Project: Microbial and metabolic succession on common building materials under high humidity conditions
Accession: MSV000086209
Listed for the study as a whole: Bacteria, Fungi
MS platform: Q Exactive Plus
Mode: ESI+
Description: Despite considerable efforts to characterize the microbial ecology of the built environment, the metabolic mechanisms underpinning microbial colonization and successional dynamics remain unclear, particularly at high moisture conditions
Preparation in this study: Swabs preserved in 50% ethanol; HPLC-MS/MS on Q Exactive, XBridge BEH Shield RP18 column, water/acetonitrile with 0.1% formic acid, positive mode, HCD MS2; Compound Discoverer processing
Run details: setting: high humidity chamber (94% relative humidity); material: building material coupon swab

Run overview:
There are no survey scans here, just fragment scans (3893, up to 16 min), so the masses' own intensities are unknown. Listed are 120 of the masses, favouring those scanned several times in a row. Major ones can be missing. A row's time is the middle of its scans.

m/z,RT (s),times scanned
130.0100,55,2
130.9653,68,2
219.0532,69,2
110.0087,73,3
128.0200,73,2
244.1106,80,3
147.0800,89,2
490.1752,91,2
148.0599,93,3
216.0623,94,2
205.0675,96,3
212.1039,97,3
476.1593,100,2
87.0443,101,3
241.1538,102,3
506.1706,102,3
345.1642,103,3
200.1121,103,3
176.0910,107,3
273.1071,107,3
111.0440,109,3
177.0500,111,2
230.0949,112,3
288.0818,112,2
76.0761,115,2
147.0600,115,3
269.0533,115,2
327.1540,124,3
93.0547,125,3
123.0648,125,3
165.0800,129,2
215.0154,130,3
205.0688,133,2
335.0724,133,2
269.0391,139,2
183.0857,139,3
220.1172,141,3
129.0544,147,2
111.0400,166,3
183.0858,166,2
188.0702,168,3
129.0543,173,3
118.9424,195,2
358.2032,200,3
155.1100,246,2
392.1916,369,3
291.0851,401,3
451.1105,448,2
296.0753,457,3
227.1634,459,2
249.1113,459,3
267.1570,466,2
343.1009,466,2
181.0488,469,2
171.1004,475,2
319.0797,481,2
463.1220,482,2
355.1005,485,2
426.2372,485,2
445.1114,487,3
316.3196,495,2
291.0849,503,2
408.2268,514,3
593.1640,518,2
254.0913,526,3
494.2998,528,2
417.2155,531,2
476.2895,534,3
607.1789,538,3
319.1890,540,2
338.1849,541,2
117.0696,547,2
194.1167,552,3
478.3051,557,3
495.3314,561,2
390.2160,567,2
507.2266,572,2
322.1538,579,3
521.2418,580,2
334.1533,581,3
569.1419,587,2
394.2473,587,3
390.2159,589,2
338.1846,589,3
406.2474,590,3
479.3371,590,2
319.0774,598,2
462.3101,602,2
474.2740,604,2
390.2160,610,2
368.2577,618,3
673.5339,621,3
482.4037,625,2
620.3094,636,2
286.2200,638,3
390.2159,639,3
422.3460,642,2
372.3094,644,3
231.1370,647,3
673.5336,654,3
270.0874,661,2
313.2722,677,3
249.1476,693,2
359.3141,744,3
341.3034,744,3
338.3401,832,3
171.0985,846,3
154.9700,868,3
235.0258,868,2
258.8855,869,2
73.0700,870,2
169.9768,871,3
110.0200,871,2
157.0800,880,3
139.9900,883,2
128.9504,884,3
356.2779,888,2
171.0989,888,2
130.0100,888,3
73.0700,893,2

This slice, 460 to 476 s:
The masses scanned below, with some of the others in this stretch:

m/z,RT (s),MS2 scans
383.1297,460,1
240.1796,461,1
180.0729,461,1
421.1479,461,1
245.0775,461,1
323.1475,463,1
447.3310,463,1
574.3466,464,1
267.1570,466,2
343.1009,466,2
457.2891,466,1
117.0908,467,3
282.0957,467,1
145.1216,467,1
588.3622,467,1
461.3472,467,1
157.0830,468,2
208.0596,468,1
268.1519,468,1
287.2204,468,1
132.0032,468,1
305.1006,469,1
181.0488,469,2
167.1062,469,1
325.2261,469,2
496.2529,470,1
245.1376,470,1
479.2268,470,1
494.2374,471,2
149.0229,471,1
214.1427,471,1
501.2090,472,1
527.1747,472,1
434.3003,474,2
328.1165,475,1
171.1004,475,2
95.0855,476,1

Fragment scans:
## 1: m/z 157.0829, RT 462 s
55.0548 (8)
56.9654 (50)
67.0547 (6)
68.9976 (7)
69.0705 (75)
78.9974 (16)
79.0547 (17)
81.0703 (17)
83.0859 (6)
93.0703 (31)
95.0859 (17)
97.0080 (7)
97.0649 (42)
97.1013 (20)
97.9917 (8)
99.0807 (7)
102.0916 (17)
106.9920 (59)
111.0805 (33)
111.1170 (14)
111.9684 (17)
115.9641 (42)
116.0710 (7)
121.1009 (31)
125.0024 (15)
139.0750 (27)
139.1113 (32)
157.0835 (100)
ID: Tentative composition C6H14NaO3+. A better scan would help confirm this. Much of the strong signal is not assigned to this ion.

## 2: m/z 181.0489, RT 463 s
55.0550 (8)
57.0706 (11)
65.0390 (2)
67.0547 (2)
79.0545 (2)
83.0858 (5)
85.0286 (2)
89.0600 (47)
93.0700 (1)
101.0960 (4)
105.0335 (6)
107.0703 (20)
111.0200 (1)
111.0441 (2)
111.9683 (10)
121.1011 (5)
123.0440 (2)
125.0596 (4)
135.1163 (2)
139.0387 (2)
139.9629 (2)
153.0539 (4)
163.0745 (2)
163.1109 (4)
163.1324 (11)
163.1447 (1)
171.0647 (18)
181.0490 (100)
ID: Tentative composition C9H9O4+.

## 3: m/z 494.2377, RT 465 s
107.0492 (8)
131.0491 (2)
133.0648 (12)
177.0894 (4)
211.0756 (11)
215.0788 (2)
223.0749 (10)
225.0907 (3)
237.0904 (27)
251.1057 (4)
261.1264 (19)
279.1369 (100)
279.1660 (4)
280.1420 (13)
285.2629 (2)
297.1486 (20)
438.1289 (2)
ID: Composition C25H36NO9+; not identified further. Much of the strong signal is not assigned to this ion.

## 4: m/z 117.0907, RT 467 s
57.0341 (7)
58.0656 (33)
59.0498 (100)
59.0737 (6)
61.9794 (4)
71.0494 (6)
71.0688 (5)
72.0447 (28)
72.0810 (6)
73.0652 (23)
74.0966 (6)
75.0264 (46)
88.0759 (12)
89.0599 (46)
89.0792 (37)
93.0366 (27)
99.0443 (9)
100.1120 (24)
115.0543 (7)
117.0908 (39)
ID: Composition C6H13O2+; not identified further.

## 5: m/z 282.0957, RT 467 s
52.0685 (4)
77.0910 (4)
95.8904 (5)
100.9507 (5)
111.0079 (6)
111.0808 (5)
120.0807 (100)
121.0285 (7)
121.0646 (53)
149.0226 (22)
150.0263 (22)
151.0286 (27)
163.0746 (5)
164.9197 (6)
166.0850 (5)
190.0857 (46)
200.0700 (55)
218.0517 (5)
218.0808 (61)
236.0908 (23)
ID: Tentative composition C13H16NO6+. This ion alone may not settle the call. Estimated probability 0.63.
Annotated peaks:
111.0079 C5H3O3+
111.0808 C7H11O+
120.0807 C8H10N+
121.0285 C7H5O2+
121.0646 C8H9O+
149.0226 C8H5O3+
163.0746 C10H11O2+
190.0857 C11H12NO2+
200.0700 C12H10NO2+
218.0808 C12H12NO3+
236.0908 C12H14NO4+

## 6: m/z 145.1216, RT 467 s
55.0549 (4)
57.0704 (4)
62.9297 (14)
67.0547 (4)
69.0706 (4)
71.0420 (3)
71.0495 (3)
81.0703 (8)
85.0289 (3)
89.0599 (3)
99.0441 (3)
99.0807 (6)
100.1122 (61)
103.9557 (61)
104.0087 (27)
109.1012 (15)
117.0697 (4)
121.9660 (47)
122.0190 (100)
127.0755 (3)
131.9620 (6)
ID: C8H17O2+; most likely C8H16O2 as [M+H]+. No structure assigned. Much of the strong signal is not assigned to this ion.

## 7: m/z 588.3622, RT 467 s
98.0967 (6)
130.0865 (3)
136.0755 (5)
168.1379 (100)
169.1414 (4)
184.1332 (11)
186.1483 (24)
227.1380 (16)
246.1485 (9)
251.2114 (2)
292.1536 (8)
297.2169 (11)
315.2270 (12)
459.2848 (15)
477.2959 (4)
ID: Small ions: 98.0967 C6H12N+. Formula candidates: C32H50N3O7+, score 0.32.

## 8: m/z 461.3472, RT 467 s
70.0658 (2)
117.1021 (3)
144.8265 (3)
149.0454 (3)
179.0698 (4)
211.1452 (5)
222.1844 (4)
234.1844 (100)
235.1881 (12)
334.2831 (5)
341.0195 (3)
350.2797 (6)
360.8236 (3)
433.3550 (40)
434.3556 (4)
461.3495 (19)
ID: Neutral losses: CO to 433.3550. Formula candidates: C26H45N4O3+, score 0.57. The first would be C26H44N4O3 as [M+H]+. If C26H45N4O3+: fragments: 433.3550 C25H45N4O2+, 350.2797 C20H36N3O2+, 334.2831 C20H36N3O+, 234.1844 C15H24NO+, 179.0698 C10H11O3+.

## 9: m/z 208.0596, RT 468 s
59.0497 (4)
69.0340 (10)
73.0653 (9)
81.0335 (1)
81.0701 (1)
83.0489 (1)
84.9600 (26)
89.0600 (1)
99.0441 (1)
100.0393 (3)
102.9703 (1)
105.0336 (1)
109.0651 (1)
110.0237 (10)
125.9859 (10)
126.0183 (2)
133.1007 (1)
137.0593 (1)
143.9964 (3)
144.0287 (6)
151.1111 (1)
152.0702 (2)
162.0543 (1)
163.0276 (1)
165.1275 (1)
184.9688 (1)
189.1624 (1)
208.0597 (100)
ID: Composition C10H10NO4+; not identified further. A better scan would help confirm this.

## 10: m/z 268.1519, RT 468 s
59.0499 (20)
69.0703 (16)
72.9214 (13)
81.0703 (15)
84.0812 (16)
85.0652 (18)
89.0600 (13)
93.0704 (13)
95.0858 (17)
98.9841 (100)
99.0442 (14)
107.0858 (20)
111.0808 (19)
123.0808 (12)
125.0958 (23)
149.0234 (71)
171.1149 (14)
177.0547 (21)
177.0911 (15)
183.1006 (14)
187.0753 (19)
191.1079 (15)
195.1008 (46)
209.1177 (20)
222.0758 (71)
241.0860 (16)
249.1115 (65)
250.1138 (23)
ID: Small ions: 111.0808 C7H11O+, 99.0442 C5H7O2+, 95.0858 C7H11+, 89.0600 C4H9O2+, 85.0652 C5H9O+, 84.0812 C5H10N+, 81.0703 C6H9+, 69.0703 C5H9+, 59.0499 C3H7O+.

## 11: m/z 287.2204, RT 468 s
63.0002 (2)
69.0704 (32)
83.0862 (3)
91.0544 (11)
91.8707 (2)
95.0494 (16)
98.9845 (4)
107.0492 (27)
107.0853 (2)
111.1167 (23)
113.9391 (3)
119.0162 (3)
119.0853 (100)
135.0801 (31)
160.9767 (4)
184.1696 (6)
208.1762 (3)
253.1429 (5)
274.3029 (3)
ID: [M+H]+ of C16H30O4, probably 2,2,4-Trimethyl-1,3-pentadienol diisobutyrate, CC(C)C(=O)OCC(C)(C)C(OC(=O)C(C)C)C(C)C. Estimated probability 0.80.
Structure candidates for C16H30O4 [M+H]+, most likely first:
2,2,4-Trimethyl-1,3-pentadienol diisobutyrate, CC(C)C(=O)OCC(C)(C)C(OC(=O)C(C)C)C(C)C: 80%
other: 20%
Annotated peaks:
69.0704 C5H9+
91.0544 C7H7+
95.0494 C6H7O+
107.0492 C7H7O+
111.1167 C8H15+
119.0853 C9H11+
135.0801 C9H11O+

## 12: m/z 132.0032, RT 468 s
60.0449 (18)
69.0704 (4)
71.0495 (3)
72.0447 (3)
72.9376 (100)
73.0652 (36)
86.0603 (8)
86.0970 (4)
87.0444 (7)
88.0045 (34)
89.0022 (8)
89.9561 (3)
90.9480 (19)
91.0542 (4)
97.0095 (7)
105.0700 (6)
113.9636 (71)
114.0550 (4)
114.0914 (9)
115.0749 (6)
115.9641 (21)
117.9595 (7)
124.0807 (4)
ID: Unassigned.

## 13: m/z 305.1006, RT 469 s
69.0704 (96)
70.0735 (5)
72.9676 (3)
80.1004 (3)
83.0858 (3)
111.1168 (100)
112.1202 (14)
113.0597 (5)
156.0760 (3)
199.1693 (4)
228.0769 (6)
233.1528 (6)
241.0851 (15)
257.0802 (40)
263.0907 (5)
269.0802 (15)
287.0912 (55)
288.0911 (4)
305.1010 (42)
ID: C16H17O6+; most likely C16H16O6 as [M+H]+. No structure assigned. Estimated probability 0.79.
Structure candidates for C16H16O6 [M+H]+, most likely first:
Symplocosidin, COc1cc(C2Oc3cc(O)cc(O)c3CC2O)ccc1O: 35%
4'-O-Methylcatechin, COc1ccc(C2Oc3cc(O)cc(O)c3CC2O)cc1O: 10%
other: 55%
Annotated peaks:
69.0704 C5H9+
113.0597 C6H9O2+
241.0851 C15H13O3+
257.0802 C15H13O4+
263.0907 C14H15O5+
269.0802 C16H13O4+
287.0912 C16H15O5+
305.1010 C16H17O6+ precursor

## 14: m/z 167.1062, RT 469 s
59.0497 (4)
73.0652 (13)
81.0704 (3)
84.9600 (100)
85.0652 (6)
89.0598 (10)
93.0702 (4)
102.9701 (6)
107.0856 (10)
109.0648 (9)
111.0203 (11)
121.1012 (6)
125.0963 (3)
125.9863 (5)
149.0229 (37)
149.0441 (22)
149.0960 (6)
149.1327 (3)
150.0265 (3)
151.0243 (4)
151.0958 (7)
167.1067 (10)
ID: C10H15O2+; most likely C10H14O2 as [M+H]+. No structure assigned. Much of the strong signal is not assigned to this ion.

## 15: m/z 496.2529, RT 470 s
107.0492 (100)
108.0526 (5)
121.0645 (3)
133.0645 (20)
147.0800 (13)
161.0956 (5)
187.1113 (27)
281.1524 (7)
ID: [M+NH4]+ of C25H34O9; a weak lead is OCC1OC(OC(CCc2ccc(O)cc2)CC(O)CCc2ccc(O)cc2)C(O)C(O)C1O or something close to it. Estimated probability 0.52.
Annotated peaks:
107.0492 C7H7O+
133.0645 C9H9O+
147.0800 C10H11O+
161.0956 C11H13O+
187.1113 C13H15O+

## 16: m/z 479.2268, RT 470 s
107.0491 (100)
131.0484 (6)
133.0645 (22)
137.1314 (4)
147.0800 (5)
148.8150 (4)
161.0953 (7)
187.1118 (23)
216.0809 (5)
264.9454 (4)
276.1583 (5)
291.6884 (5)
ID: Appears at about the same time as scan 15, and the two masses fit one molecule, C25H34O9, as [M+NH4]+ there and [M+H]+ here. [M+H]+ of C25H34O9; a weak lead is OCC1OC(OC(CCc2ccc(O)cc2)CC(O)CCc2ccc(O)cc2)C(O)C(O)C1O or something close to it. Estimated probability 0.60.
Annotated peaks:
107.0491 C7H7O+
131.0484 C9H7O+
133.0645 C9H9O+
137.1314 C10H17+
147.0800 C10H11O+
161.0953 C11H13O+
187.1118 C13H15O+

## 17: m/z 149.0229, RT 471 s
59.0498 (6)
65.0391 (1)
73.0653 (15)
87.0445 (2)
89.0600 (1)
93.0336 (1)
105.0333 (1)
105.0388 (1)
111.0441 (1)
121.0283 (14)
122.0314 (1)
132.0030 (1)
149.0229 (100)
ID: Composition C8H5O3+; not identified further.

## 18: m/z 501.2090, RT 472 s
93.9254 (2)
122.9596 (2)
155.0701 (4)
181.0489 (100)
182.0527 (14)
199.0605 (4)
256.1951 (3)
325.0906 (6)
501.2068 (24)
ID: Appears at about the same time as scan 15, and the two masses fit one molecule, C25H34O9, as [M+NH4]+ there and [M+Na]+ here. [M+Na]+ of C25H34O9; a weak lead is OCC1OC(OC(CCc2ccc(O)cc2)CC(O)CCc2ccc(O)cc2)C(O)C(O)C1O or something close to it. This ion alone may not settle the call. Estimated probability 0.55.
Annotated peaks:
181.0489 C9H9O4+
501.2068 C25H34NaO9+ precursor

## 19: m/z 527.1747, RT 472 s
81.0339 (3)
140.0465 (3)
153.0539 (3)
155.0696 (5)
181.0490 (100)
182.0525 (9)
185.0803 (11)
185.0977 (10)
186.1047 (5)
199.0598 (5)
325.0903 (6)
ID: [M+H]+ of C24H30O13; a weak lead is COc1cc(C(=O)OCC2OC(Oc3cc(OC)c(OC)c(OC)c3)C(O)C(O)C2O)cc(OC)c1O or something close to it. Estimated probability 0.53. Likely class: Tannins.
Structure candidates for C24H30O13 [M+H]+, most likely first:
COc1cc(C(=O)OCC2OC(Oc3cc(OC)c(OC)c(OC)c3)C(O)C(O)C2O)cc(OC)c1O: 12%
COc1cc(OC)c(OC2OC(COC(=O)c3cc(OC)c(O)c(OC)c3)C(O)C(O)C2O)c(OC)c1 (in silico): 4%
other: 84%
Annotated peaks:
155.0696 C8H11O3+
181.0490 C9H9O4+
185.0803 C9H13O4+
199.0598 C9H11O5+
325.0903 C15H17O8+

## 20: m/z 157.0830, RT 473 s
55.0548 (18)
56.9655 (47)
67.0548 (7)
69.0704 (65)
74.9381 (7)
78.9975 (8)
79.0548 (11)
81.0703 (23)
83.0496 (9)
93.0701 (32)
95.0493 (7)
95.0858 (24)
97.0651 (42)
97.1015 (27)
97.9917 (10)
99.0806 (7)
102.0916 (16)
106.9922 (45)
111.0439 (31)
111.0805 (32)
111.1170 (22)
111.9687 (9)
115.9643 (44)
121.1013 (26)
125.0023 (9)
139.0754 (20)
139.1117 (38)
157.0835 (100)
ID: Tentative composition C6H14NaO3+. A better scan would help confirm this. Much of the strong signal is not assigned to this ion.

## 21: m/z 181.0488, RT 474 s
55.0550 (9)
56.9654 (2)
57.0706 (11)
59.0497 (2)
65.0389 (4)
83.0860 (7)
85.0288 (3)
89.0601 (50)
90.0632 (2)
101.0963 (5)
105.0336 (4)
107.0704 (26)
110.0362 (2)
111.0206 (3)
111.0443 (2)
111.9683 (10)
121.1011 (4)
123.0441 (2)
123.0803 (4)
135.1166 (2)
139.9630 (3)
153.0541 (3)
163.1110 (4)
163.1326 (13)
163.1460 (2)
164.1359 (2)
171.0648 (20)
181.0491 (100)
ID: Tentative composition C9H9O4+.

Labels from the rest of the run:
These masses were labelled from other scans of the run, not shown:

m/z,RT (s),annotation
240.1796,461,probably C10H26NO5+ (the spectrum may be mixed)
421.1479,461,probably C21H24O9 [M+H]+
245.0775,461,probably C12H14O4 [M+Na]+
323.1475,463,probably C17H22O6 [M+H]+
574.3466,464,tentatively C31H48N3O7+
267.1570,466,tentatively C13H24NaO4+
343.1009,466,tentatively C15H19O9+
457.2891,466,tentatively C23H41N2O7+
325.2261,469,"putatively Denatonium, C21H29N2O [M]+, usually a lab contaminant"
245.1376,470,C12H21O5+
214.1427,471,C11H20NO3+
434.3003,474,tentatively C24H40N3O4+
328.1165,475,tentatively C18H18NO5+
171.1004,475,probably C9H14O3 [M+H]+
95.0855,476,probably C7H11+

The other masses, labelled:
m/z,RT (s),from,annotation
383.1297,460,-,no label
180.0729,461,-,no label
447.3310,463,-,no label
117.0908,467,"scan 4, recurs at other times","probably C6H13O2+ (perhaps background, or a peak's tail)"
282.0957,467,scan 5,tentatively C13H16NO6+
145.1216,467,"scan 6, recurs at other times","probably C8H16O2 [M+H]+ (the spectrum may be mixed) (perhaps background, or a peak's tail)"
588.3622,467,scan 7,no label
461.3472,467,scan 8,no label
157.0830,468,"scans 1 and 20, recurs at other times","tentatively C6H14NaO3+ (the spectrum may be mixed) (perhaps background, or a peak's tail)"
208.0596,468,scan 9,probably C10H10NO4+
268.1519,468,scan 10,no label
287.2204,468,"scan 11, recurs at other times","likely 2,2,4-Trimethyl-1,3-pentadienol diisobutyrate, C16H30O4 [M+H]+, usually a lab contaminant (perhaps background, or a peak's tail)"
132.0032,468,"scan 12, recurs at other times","no label (perhaps background, or a peak's tail)"
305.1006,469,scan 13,probably C16H16O6 [M+H]+
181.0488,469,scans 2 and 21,tentatively C9H9O4+
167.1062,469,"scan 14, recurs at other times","probably C10H14O2 [M+H]+ (the spectrum may be mixed) (perhaps background, or a peak's tail)"
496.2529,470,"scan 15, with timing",probably [M+NH4]+ of the molecule that gives 479.2268 (C25H34O9)
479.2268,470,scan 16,"tentatively OCC1OC(OC(CCc2ccc(O)cc2)CC(O)CCc2ccc(O)cc2)C(O)C(O)C1O or an isomer, C25H34O9 [M+H]+"
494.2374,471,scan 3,probably C25H36NO9+ (the spectrum may be mixed)
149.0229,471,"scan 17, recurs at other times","probably C8H5O3+ (perhaps background, or a peak's tail)"
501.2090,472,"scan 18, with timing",probably [M+Na]+ of the molecule that gives 479.2268 (C25H34O9)
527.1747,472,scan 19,"tentatively COc1cc(C(=O)OCC2OC(Oc3cc(OC)c(OC)c(OC)c3)C(O)C(O)C2O)cc(OC)c1O or an isomer, C24H30O13 [M+H]+"

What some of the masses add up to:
- At 470 s, 3 masses probably come from one molecule, tentatively OCC1OC(OC(CCc2ccc(O)cc2)CC(O)CCc2ccc(O)cc2)C(O)C(O)C1O or an isomer (C25H34O9): 479.2268 [M+H]+, 501.2090 [M+Na]+ and 496.2529 [M+NH4]+.